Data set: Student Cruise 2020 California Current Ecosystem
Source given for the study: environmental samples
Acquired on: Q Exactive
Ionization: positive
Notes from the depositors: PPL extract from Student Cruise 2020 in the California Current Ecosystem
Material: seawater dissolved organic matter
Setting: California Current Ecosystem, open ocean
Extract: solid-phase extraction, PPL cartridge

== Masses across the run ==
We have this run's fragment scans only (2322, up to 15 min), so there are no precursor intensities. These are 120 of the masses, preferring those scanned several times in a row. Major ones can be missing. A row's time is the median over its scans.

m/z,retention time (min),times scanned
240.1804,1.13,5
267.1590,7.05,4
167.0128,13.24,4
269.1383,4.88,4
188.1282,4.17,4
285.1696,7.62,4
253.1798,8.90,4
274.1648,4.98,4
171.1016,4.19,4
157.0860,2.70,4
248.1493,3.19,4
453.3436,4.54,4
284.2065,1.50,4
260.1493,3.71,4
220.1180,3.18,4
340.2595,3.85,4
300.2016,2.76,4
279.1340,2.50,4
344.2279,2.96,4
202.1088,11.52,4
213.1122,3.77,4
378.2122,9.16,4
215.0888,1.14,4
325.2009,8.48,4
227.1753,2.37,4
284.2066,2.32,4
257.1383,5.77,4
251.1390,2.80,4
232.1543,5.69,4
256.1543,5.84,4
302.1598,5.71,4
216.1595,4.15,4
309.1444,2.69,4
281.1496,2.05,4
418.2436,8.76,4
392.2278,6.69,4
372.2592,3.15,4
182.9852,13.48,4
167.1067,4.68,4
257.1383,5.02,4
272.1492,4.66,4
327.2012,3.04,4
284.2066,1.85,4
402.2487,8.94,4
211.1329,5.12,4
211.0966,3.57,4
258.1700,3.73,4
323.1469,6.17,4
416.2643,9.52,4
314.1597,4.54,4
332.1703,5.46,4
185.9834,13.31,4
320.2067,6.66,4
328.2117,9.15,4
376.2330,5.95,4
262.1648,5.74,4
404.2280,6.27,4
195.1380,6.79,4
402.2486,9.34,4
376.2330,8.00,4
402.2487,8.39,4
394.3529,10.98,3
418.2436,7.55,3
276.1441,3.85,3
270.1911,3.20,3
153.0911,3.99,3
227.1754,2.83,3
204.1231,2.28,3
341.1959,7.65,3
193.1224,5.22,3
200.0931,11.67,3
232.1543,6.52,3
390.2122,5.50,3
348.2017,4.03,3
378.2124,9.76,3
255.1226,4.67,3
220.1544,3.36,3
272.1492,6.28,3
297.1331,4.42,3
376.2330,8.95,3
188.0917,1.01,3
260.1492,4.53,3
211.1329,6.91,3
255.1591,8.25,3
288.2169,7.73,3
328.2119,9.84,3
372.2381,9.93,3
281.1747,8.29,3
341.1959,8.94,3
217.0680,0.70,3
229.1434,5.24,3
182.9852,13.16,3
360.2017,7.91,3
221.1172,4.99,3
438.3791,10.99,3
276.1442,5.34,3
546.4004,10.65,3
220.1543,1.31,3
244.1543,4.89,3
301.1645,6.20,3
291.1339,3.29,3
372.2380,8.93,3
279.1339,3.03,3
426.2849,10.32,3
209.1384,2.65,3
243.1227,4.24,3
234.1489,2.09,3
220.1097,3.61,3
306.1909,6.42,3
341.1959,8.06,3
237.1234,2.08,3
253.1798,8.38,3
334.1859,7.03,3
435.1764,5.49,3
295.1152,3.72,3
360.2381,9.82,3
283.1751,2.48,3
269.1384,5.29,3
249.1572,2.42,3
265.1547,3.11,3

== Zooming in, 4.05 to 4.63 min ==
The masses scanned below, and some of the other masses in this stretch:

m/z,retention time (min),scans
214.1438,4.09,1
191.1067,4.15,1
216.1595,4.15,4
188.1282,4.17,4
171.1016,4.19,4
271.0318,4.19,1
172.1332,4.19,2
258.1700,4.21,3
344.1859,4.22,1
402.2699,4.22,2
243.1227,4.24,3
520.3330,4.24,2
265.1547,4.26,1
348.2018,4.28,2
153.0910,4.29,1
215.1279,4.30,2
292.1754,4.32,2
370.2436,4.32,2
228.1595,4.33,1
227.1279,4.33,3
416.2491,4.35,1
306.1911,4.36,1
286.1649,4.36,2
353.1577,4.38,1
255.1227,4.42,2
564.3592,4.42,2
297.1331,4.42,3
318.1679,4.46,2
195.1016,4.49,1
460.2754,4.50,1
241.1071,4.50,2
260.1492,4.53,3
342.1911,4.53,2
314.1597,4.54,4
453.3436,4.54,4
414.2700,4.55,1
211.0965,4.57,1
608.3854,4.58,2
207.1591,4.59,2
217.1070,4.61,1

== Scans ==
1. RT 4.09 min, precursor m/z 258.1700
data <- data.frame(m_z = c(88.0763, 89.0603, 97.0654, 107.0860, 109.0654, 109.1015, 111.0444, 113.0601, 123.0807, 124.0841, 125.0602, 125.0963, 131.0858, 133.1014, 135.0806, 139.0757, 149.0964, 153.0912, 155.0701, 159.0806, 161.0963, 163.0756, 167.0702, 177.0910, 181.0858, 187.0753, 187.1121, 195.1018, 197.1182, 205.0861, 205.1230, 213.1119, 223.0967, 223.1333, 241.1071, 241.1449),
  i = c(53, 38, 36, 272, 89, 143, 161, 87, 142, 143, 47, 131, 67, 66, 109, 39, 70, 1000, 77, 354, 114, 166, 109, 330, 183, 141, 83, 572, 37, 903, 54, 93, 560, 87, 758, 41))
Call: Likely formula C13H20O4 ([M+NH4]+, ion C13H24NO4+).
Annotated peaks: 241.1449 C13H21O4+ loss of NH3 | 223.1333 C13H19O3+ loss of H2O + NH3 | 213.1119 C11H17O4+ loss of C2H7N | 205.1230 C13H17O2+ loss of 2 H2O + NH3 | 195.1018 C11H15O3+ | 187.1121 C13H15O+ | 181.0858 C10H13O3+ | 177.0910 C11H13O2+ | 163.0756 C10H11O2+ | 161.0963 C11H13O+ | 159.0806 C11H11O+ | 155.0701 C8H11O3+ | 153.0912 C9H13O2+ | 149.0964 C10H13O+ | 135.0806 C9H11O+ | 133.1014 C10H13+ | 131.0858 C10H11+ | 125.0963 C8H13O+ | 125.0602 C7H9O2+ | 113.0601 C6H9O2+ | 111.0444 C6H7O2+ | 109.1015 C8H13+ | 109.0654 C7H9O+ | 107.0860 C8H11+

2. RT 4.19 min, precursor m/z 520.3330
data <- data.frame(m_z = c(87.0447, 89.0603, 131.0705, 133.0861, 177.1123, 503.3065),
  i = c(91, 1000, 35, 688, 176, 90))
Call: Neutral formula C22H46O12 ([M+NH4]+); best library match undecaethylene glycol, SMILES OCCOCCOCCOCCOCCOCCOCCOCCOCCOCCOCCO.
Annotated peaks: 503.3065 C22H47O12+ loss of NH3 | 177.1123 C8H17O4+ (*CCOCCOCCOCCO) | 133.0861 C6H13O3+ (*CCOCCOCCO) | 131.0705 C6H11O3+ | 89.0603 C4H9O2+ (*CCOCCO) | 87.0447 C4H7O2+

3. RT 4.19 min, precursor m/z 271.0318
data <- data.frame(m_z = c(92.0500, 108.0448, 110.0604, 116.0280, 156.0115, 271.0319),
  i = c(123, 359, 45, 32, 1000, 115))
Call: [M+H]+ of sulfamethizole (C9H10N4O2S2); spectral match. O=S(=O)(Nc1nnc(C)s1)c1ccc(N)cc1.
Annotated peaks: 271.0319 precursor | 156.0115 C6H6NO2S+ (*S(=O)(=O)c1ccc(N)cc1) | 116.0280 C3H6N3S+ | 110.0604 C6H8NO+ | 108.0448 C6H6NO+ | 92.0500 C6H6N+ (*c1ccc(N)cc1)

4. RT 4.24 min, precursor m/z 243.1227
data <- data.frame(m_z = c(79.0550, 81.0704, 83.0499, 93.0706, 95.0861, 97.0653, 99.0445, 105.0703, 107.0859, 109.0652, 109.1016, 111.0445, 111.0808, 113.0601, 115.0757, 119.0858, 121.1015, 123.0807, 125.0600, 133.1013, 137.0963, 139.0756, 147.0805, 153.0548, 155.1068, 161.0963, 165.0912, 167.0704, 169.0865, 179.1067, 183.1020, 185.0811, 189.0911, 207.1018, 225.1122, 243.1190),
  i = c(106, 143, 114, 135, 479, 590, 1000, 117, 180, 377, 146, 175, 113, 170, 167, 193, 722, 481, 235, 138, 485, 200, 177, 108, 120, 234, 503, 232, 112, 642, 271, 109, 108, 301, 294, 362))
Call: Likely formula C12H18O5 ([M+H]+, ion C12H19O5+).
Annotated peaks: 225.1122 C12H17O4+ loss of H2O | 207.1018 C12H15O3+ loss of 2 H2O | 189.0911 C12H13O2+ loss of 3 H2O | 185.0811 C9H13O4+ loss of C3H6O | 183.1020 C10H15O3+ loss of C2H4O2 | 179.1067 C11H15O2+ loss of CH2O2 + H2O | 169.0865 C9H13O3+ loss of C3H6O2 | 167.0704 C9H11O3+ loss of C3H8O2 | 165.0912 C10H13O2+ loss of C2H6O3 | 161.0963 C11H13O+ | 155.1068 C9H15O2+ loss of C3H4O3 | 153.0548 C8H9O3+ loss of C4H10O2 | 147.0805 C10H11O+ | 139.0756 C8H11O2+ | 133.1013 C10H13+ | 125.0600 C7H9O2+ | 119.0858 C9H11+ | 115.0757 C6H11O2+ | 113.0601 C6H9O2+ | 111.0808 C7H11O+ | 111.0445 C6H7O2+ | 109.1016 C8H13+ | 109.0652 C7H9O+ | 107.0859 C8H11+ | 105.0703 C8H9+ | 99.0445 C5H7O2+ | 97.0653 C6H9O+ | 95.0861 C7H11+ | 93.0706 C7H9+ | 83.0499 C5H7O+ | 81.0704 C6H9+ | 79.0550 C6H7+

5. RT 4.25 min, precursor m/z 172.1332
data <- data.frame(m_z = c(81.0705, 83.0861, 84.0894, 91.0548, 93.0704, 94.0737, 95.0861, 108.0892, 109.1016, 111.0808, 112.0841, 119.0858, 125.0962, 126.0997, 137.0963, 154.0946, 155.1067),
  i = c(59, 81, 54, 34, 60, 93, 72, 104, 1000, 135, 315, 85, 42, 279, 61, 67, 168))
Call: Likely formula C9H14O2 ([M+NH4]+, ion C9H18NO2+).
Annotated peaks: 155.1067 C9H15O2+ loss of NH3 | 125.0962 C8H13O+ loss of CH5NO | 119.0858 C9H11+ loss of 2 H2O + NH3 | 111.0808 C7H11O+ loss of C2H7NO | 109.1016 C8H13+ loss of CH5NO2 | 95.0861 C7H11+ loss of C2H7NO2 | 93.0704 C7H9+ | 83.0861 C6H11+ loss of C3H7NO2 | 81.0705 C6H9+ loss of C3H9NO2

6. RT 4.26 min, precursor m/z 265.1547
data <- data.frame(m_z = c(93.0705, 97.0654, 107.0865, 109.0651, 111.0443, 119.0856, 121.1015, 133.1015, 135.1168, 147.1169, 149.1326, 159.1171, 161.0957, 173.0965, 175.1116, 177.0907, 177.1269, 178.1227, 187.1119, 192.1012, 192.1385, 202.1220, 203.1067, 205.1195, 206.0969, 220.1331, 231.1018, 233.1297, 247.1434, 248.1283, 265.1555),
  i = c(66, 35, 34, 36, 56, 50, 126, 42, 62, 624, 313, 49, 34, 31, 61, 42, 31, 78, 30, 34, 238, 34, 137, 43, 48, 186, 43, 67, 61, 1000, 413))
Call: The ion is C14H21N2O3+.
Annotated peaks: 265.1555 precursor | 248.1283 C14H18NO3+ loss of NH3 | 233.1297 C13H17N2O2+ loss of CH4O | 220.1331 C13H18NO2+ loss of CH3NO | 203.1067 C13H15O2+ loss of CH6N2O | 192.1385 C12H18NO+ loss of C2H3NO2 | 178.1227 C11H16NO+ loss of C3H5NO2 | 177.0907 C11H13O2+ loss of C3H8N2O | 175.1116 C12H15O+ loss of C2H6N2O2 | 159.1171 C12H15+ | 149.1326 C11H17+ | 147.1169 C11H15+ | 135.1168 C10H15+ | 133.1015 C10H13+ | 119.0856 C9H11+ | 111.0443 C6H7O2+ | 93.0705 C7H9+

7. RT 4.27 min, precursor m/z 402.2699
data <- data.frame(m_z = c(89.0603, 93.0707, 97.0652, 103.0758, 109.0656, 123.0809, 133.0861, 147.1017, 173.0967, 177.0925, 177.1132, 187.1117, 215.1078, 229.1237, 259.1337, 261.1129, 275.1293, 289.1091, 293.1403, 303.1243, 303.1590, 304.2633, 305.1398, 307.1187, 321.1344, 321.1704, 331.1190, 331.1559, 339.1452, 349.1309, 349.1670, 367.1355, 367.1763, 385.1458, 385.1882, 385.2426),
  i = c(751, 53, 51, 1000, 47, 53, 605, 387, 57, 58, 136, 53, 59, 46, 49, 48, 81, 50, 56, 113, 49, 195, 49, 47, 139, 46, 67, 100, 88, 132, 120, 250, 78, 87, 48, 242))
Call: Tentatively COCCOCCOCCOCCOCCOCCOCCOCCO or a related isomer (C17H36O9, [M+NH4]+).
Annotated peaks: 215.1078 C14H15O2+ | 187.1117 C13H15O+ | 177.1132 C8H17O4+ | 177.0925 C11H13O2+ | 173.0967 C12H13O+ | 147.1017 C7H15O3+ | 133.0861 C6H13O3+ | 109.0656 C7H9O+ | 103.0758 C5H11O2+ | 97.0652 C6H9O+ | 93.0707 C7H9+ | 89.0603 C4H9O2+
Ranked candidates for C17H36O9 [M+NH4]+: 0.35 COCCOCCOCCOCCOCCOCCOCCOCCO | 0.65 something else

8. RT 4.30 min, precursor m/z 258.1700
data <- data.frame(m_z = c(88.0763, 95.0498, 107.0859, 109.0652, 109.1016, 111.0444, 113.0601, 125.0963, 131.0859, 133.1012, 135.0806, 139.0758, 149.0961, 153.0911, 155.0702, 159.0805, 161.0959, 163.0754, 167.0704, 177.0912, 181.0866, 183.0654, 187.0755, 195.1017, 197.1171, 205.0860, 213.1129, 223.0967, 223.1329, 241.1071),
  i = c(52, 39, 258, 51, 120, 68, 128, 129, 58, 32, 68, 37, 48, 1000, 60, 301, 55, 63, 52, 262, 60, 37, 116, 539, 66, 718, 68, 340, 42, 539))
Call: Likely formula C13H20O4 ([M+NH4]+, ion C13H24NO4+).
Annotated peaks: 223.1329 C13H19O3+ loss of H2O + NH3 | 213.1129 C11H17O4+ loss of C2H7N | 197.1171 C11H17O3+ loss of C2H7NO | 195.1017 C11H15O3+ | 181.0866 C10H13O3+ | 177.0912 C11H13O2+ | 163.0754 C10H11O2+ | 161.0959 C11H13O+ | 159.0805 C11H11O+ | 155.0702 C8H11O3+ | 153.0911 C9H13O2+ | 149.0961 C10H13O+ | 135.0806 C9H11O+ | 131.0859 C10H11+ | 125.0963 C8H13O+ | 113.0601 C6H9O2+ | 111.0444 C6H7O2+ | 109.1016 C8H13+ | 109.0652 C7H9O+ | 107.0859 C8H11+

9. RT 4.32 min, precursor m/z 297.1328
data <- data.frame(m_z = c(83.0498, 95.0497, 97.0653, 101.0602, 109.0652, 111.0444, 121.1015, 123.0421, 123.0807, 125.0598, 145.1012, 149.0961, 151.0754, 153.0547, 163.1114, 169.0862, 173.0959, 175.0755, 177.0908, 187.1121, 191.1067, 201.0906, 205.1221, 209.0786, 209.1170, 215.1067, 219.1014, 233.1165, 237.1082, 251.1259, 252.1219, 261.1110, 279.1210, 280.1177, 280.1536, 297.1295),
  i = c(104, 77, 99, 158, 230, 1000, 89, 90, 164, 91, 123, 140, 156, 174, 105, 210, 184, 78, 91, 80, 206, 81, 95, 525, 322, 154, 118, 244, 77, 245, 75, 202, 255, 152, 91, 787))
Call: Mass differences fit CH2O2 + H2O to 233.1165, C6H10O4 to 151.0754. Fragments with one fitting formula: 125.0598 C7H9O2+, 111.0444 C6H7O2+, 109.0652 C7H9O+, 101.0602 C5H9O2+, 97.0653 C6H9O+, 95.0497 C6H7O+, 83.0498 C5H7O+.

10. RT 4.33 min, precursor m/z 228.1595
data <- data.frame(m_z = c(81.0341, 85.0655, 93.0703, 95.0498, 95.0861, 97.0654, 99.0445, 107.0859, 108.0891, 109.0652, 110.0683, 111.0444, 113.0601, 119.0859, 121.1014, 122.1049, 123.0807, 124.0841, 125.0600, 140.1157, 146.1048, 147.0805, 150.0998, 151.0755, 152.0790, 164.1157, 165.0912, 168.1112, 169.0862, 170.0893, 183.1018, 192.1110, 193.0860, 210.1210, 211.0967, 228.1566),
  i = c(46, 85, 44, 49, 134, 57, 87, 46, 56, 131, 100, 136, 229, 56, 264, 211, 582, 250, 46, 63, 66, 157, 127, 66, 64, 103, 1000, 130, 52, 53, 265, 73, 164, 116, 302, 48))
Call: The ion is C12H22NO3+.
Annotated peaks: 183.1018 C10H15O3+ loss of C2H7N | 169.0862 C9H13O3+ loss of C3H9N | 165.0912 C10H13O2+ | 151.0755 C9H11O2+ | 147.0805 C10H11O+ | 125.0600 C7H9O2+ | 119.0859 C9H11+ | 113.0601 C6H9O2+ | 111.0444 C6H7O2+ | 109.0652 C7H9O+ | 107.0859 C8H11+ | 99.0445 C5H7O2+ | 97.0654 C6H9O+ | 95.0861 C7H11+ | 95.0498 C6H7O+ | 93.0703 C7H9+ | 85.0655 C5H9O+ | 81.0341 C5H5O+

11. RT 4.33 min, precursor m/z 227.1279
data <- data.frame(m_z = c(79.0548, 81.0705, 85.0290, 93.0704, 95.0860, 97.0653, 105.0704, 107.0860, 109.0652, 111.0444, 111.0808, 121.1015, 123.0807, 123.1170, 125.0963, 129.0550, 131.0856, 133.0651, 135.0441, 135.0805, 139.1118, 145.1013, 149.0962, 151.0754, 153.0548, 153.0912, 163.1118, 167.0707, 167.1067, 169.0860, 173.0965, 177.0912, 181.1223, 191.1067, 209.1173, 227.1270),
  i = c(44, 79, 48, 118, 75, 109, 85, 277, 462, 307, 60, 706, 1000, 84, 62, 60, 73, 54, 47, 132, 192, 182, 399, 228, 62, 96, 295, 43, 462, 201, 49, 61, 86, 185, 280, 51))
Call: Likely formula C12H18O4 ([M+H]+, ion C12H19O4+).
Annotated peaks: 227.1270 precursor | 209.1173 C12H17O3+ loss of H2O | 191.1067 C12H15O2+ loss of 2 H2O | 181.1223 C11H17O2+ loss of CH2O2 | 177.0912 C11H13O2+ | 173.0965 C12H13O+ loss of 3 H2O | 169.0860 C9H13O3+ loss of C3H6O | 167.1067 C10H15O2+ loss of C2H4O2 | 167.0707 C9H11O3+ loss of C3H8O | 163.1118 C11H15O+ loss of CH2O2 + H2O | 153.0912 C9H13O2+ loss of C3H6O2 | 153.0548 C8H9O3+ loss of C4H10O | 151.0754 C9H11O2+ loss of C3H8O2 | 149.0962 C10H13O+ loss of C2H6O3 | 145.1013 C11H13+ | 139.1118 C9H15O+ loss of C3H4O3 | 135.0805 C9H11O+ loss of C3H8O3 | 133.0651 C9H9O+ | 131.0856 C10H11+ | 129.0550 C6H9O3+ loss of C6H10O | 125.0963 C8H13O+ | 123.1170 C9H15+ | 111.0808 C7H11O+ | 111.0444 C6H7O2+ | 109.0652 C7H9O+ | 107.0860 C8H11+ | 105.0704 C8H9+ | 97.0653 C6H9O+ | 95.0860 C7H11+ | 93.0704 C7H9+ | 85.0290 C4H5O2+ | 81.0705 C6H9+ | 79.0548 C6H7+

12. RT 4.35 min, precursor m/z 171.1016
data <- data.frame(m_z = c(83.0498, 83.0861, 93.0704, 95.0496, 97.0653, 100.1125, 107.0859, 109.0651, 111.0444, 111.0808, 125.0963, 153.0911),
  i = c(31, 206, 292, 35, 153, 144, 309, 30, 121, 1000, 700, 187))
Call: Likely formula C9H14O3 ([M+H]+, ion C9H15O3+).
Annotated peaks: 153.0911 C9H13O2+ loss of H2O | 125.0963 C8H13O+ loss of CH2O2 | 111.0808 C7H11O+ loss of C2H4O2 | 111.0444 C6H7O2+ loss of C3H8O | 107.0859 C8H11+ loss of CH2O2 + H2O | 97.0653 C6H9O+ loss of C3H6O2 | 93.0704 C7H9+ loss of C2H6O3 | 83.0861 C6H11+ loss of C3H4O3

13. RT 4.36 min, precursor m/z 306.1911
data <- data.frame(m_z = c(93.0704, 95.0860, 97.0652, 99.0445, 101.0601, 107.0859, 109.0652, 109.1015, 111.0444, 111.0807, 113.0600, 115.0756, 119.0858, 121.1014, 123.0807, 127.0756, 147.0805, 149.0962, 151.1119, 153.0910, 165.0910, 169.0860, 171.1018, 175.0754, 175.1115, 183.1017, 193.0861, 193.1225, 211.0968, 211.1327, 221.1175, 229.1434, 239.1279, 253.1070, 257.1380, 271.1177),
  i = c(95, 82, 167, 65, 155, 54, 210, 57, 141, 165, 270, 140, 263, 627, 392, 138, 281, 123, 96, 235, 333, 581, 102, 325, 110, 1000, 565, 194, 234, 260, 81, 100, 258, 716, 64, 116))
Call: Ion formula probably C14H28NO6+. The call may need more than this one scan.
Annotated peaks: 239.1279 C13H19O4+ | 229.1434 C12H21O4+ loss of C2H7NO2 | 221.1175 C13H17O3+ | 211.1327 C12H19O3+ | 211.0968 C11H15O4+ | 193.1225 C12H17O2+ | 193.0861 C11H13O3+ | 175.1115 C12H15O+ | 175.0754 C11H11O2+ | 171.1018 C9H15O3+ | 165.0910 C10H13O2+ | 153.0910 C9H13O2+ | 151.1119 C10H15O+ | 149.0962 C10H13O+ | 147.0805 C10H11O+ | 127.0756 C7H11O2+ | 119.0858 C9H11+ | 115.0756 C6H11O2+ | 113.0600 C6H9O2+ | 111.0807 C7H11O+ | 111.0444 C6H7O2+ | 109.1015 C8H13+ | 109.0652 C7H9O+ | 107.0859 C8H11+ | 101.0601 C5H9O2+ | 99.0445 C5H7O2+ | 97.0652 C6H9O+ | 95.0860 C7H11+ | 93.0704 C7H9+

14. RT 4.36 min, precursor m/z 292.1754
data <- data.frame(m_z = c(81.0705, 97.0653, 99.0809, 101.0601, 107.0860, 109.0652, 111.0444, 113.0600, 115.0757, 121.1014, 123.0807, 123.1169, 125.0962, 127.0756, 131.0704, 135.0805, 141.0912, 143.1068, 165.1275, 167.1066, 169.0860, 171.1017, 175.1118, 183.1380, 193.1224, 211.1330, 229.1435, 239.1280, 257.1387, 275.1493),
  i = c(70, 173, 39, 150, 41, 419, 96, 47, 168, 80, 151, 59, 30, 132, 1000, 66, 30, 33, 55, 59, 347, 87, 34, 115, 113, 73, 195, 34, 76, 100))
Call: Likely formula C13H22O6 ([M+NH4]+, ion C13H26NO6+).
Annotated peaks: 275.1493 C13H23O6+ loss of NH3 | 257.1387 C13H21O5+ loss of H2O + NH3 | 229.1435 C12H21O4+ loss of CH5NO2 | 211.1330 C12H19O3+ | 193.1224 C12H17O2+ | 183.1380 C11H19O2+ | 171.1017 C9H15O3+ | 167.1066 C10H15O2+ | 165.1275 C11H17O+ | 135.0805 C9H11O+ | 131.0704 C6H11O3+ | 127.0756 C7H11O2+ | 123.1169 C9H15+ | 115.0757 C6H11O2+ | 113.0600 C6H9O2+ | 111.0444 C6H7O2+ | 109.0652 C7H9O+ | 107.0860 C8H11+ | 101.0601 C5H9O2+ | 97.0653 C6H9O+ | 81.0705 C6H9+

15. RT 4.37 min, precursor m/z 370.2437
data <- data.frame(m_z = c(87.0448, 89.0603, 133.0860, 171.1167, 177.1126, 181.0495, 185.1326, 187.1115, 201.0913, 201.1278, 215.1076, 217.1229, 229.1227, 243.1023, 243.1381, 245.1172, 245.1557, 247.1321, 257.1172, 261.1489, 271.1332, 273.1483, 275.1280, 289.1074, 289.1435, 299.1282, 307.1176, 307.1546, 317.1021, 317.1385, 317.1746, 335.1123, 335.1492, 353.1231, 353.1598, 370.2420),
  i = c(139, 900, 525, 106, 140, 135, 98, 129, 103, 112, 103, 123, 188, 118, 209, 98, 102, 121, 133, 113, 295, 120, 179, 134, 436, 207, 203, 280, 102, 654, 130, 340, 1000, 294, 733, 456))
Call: Likely formula C16H32O8 ([M+NH4]+, ion C16H36NO8+). Much of the strong signal is not assigned to this ion.

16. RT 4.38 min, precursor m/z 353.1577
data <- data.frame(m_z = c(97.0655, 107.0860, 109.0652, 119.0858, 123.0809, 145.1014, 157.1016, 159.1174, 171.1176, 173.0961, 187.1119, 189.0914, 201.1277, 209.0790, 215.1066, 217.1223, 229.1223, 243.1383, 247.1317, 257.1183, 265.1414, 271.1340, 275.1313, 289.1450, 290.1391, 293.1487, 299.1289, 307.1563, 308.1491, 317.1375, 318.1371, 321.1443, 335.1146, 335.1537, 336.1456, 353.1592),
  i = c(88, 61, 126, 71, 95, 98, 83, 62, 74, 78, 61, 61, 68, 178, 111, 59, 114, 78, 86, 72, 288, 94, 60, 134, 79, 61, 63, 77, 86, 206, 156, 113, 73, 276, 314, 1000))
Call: Mass differences fit 2 H2O to 317.1375, C6H12O6 to 173.0961. Fragments with one fitting formula: 171.1176 C13H15+, 159.1174 C12H15+, 157.1016 C12H13+, 145.1014 C11H13+, 119.0858 C9H11+, 109.0652 C7H9O+, 107.0860 C8H11+, 97.0655 C6H9O+.

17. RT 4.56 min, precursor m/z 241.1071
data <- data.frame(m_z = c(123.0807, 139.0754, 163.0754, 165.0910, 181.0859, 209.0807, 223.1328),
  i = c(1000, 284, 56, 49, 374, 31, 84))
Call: Likely formula C12H16O5 ([M+H]+, ion C12H17O5+).
Annotated peaks: 181.0859 C10H13O3+ loss of C2H4O2 | 165.0910 C10H13O2+ loss of C2H4O3 | 163.0754 C10H11O2+ loss of C2H6O3 | 139.0754 C8H11O2+

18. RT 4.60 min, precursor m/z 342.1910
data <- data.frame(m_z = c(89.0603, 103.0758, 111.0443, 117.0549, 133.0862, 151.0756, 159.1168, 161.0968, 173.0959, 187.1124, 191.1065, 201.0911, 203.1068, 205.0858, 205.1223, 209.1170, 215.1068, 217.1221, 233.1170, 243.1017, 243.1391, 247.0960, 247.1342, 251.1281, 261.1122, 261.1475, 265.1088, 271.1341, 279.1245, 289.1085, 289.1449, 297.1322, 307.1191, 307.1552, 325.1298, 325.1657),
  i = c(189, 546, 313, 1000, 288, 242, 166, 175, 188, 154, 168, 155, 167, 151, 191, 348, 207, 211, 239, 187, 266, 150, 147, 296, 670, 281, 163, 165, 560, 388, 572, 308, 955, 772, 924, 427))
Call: Reads as calcium adduct ion (CaC11H32N3O6+).

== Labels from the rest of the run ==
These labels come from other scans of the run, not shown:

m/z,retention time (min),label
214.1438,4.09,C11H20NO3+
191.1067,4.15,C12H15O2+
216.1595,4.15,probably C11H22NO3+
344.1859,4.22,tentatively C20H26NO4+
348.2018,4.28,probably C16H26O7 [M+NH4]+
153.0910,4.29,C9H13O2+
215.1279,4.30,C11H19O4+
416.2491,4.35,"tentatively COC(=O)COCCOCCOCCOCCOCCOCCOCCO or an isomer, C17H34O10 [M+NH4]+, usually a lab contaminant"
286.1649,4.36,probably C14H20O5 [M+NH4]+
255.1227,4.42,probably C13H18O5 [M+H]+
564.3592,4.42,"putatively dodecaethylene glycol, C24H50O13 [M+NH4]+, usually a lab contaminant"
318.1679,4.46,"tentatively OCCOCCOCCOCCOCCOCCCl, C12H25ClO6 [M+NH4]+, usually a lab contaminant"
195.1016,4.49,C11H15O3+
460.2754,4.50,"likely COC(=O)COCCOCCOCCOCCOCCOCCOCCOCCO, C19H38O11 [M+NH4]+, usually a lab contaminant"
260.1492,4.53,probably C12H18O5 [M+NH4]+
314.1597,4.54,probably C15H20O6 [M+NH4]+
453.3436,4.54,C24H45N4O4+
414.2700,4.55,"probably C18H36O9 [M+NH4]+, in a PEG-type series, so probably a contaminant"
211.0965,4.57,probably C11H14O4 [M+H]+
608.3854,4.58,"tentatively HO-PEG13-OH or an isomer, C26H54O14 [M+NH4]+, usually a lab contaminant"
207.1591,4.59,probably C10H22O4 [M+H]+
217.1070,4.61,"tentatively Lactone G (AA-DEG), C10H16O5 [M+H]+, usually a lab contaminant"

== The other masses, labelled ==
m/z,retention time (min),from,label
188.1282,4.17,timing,probably [M+NH4]+ of the molecule that gives 171.1016 (C9H14O3)
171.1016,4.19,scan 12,probably C9H14O3 [M+H]+
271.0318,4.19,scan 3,"putatively sulfamethizole, C9H10N4O2S2 [M+H]+, often an added standard"
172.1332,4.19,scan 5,probably C9H14O2 [M+NH4]+
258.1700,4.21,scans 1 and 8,probably C13H20O4 [M+NH4]+
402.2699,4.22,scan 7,"tentatively COCCOCCOCCOCCOCCOCCOCCOCCO or an isomer, C17H36O9 [M+NH4]+, usually a lab contaminant"
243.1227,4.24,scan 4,probably C12H18O5 [M+H]+
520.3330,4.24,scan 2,"putatively undecaethylene glycol, C22H46O12 [M+NH4]+, usually a lab contaminant"
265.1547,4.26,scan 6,C14H21N2O3+
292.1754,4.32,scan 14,probably C13H22O6 [M+NH4]+
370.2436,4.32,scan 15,"probably C16H32O8 [M+NH4]+ (the spectrum may be mixed), in a PEG-type series, so probably a contaminant"
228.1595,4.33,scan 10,C12H22NO3+
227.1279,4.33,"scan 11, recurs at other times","probably C12H18O4 [M+H]+ (perhaps background, or a peak's tail)"
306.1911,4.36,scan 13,tentatively C14H28NO6+
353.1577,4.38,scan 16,unknown
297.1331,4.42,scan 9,unknown
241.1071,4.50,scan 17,probably C12H16O5 [M+H]+
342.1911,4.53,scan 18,probably a calcium adduct ion

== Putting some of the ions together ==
- At 4.19 min, 2 masses probably come from one molecule, C9H14O3: 171.1016 [M+H]+ and 188.1282 [M+NH4]+.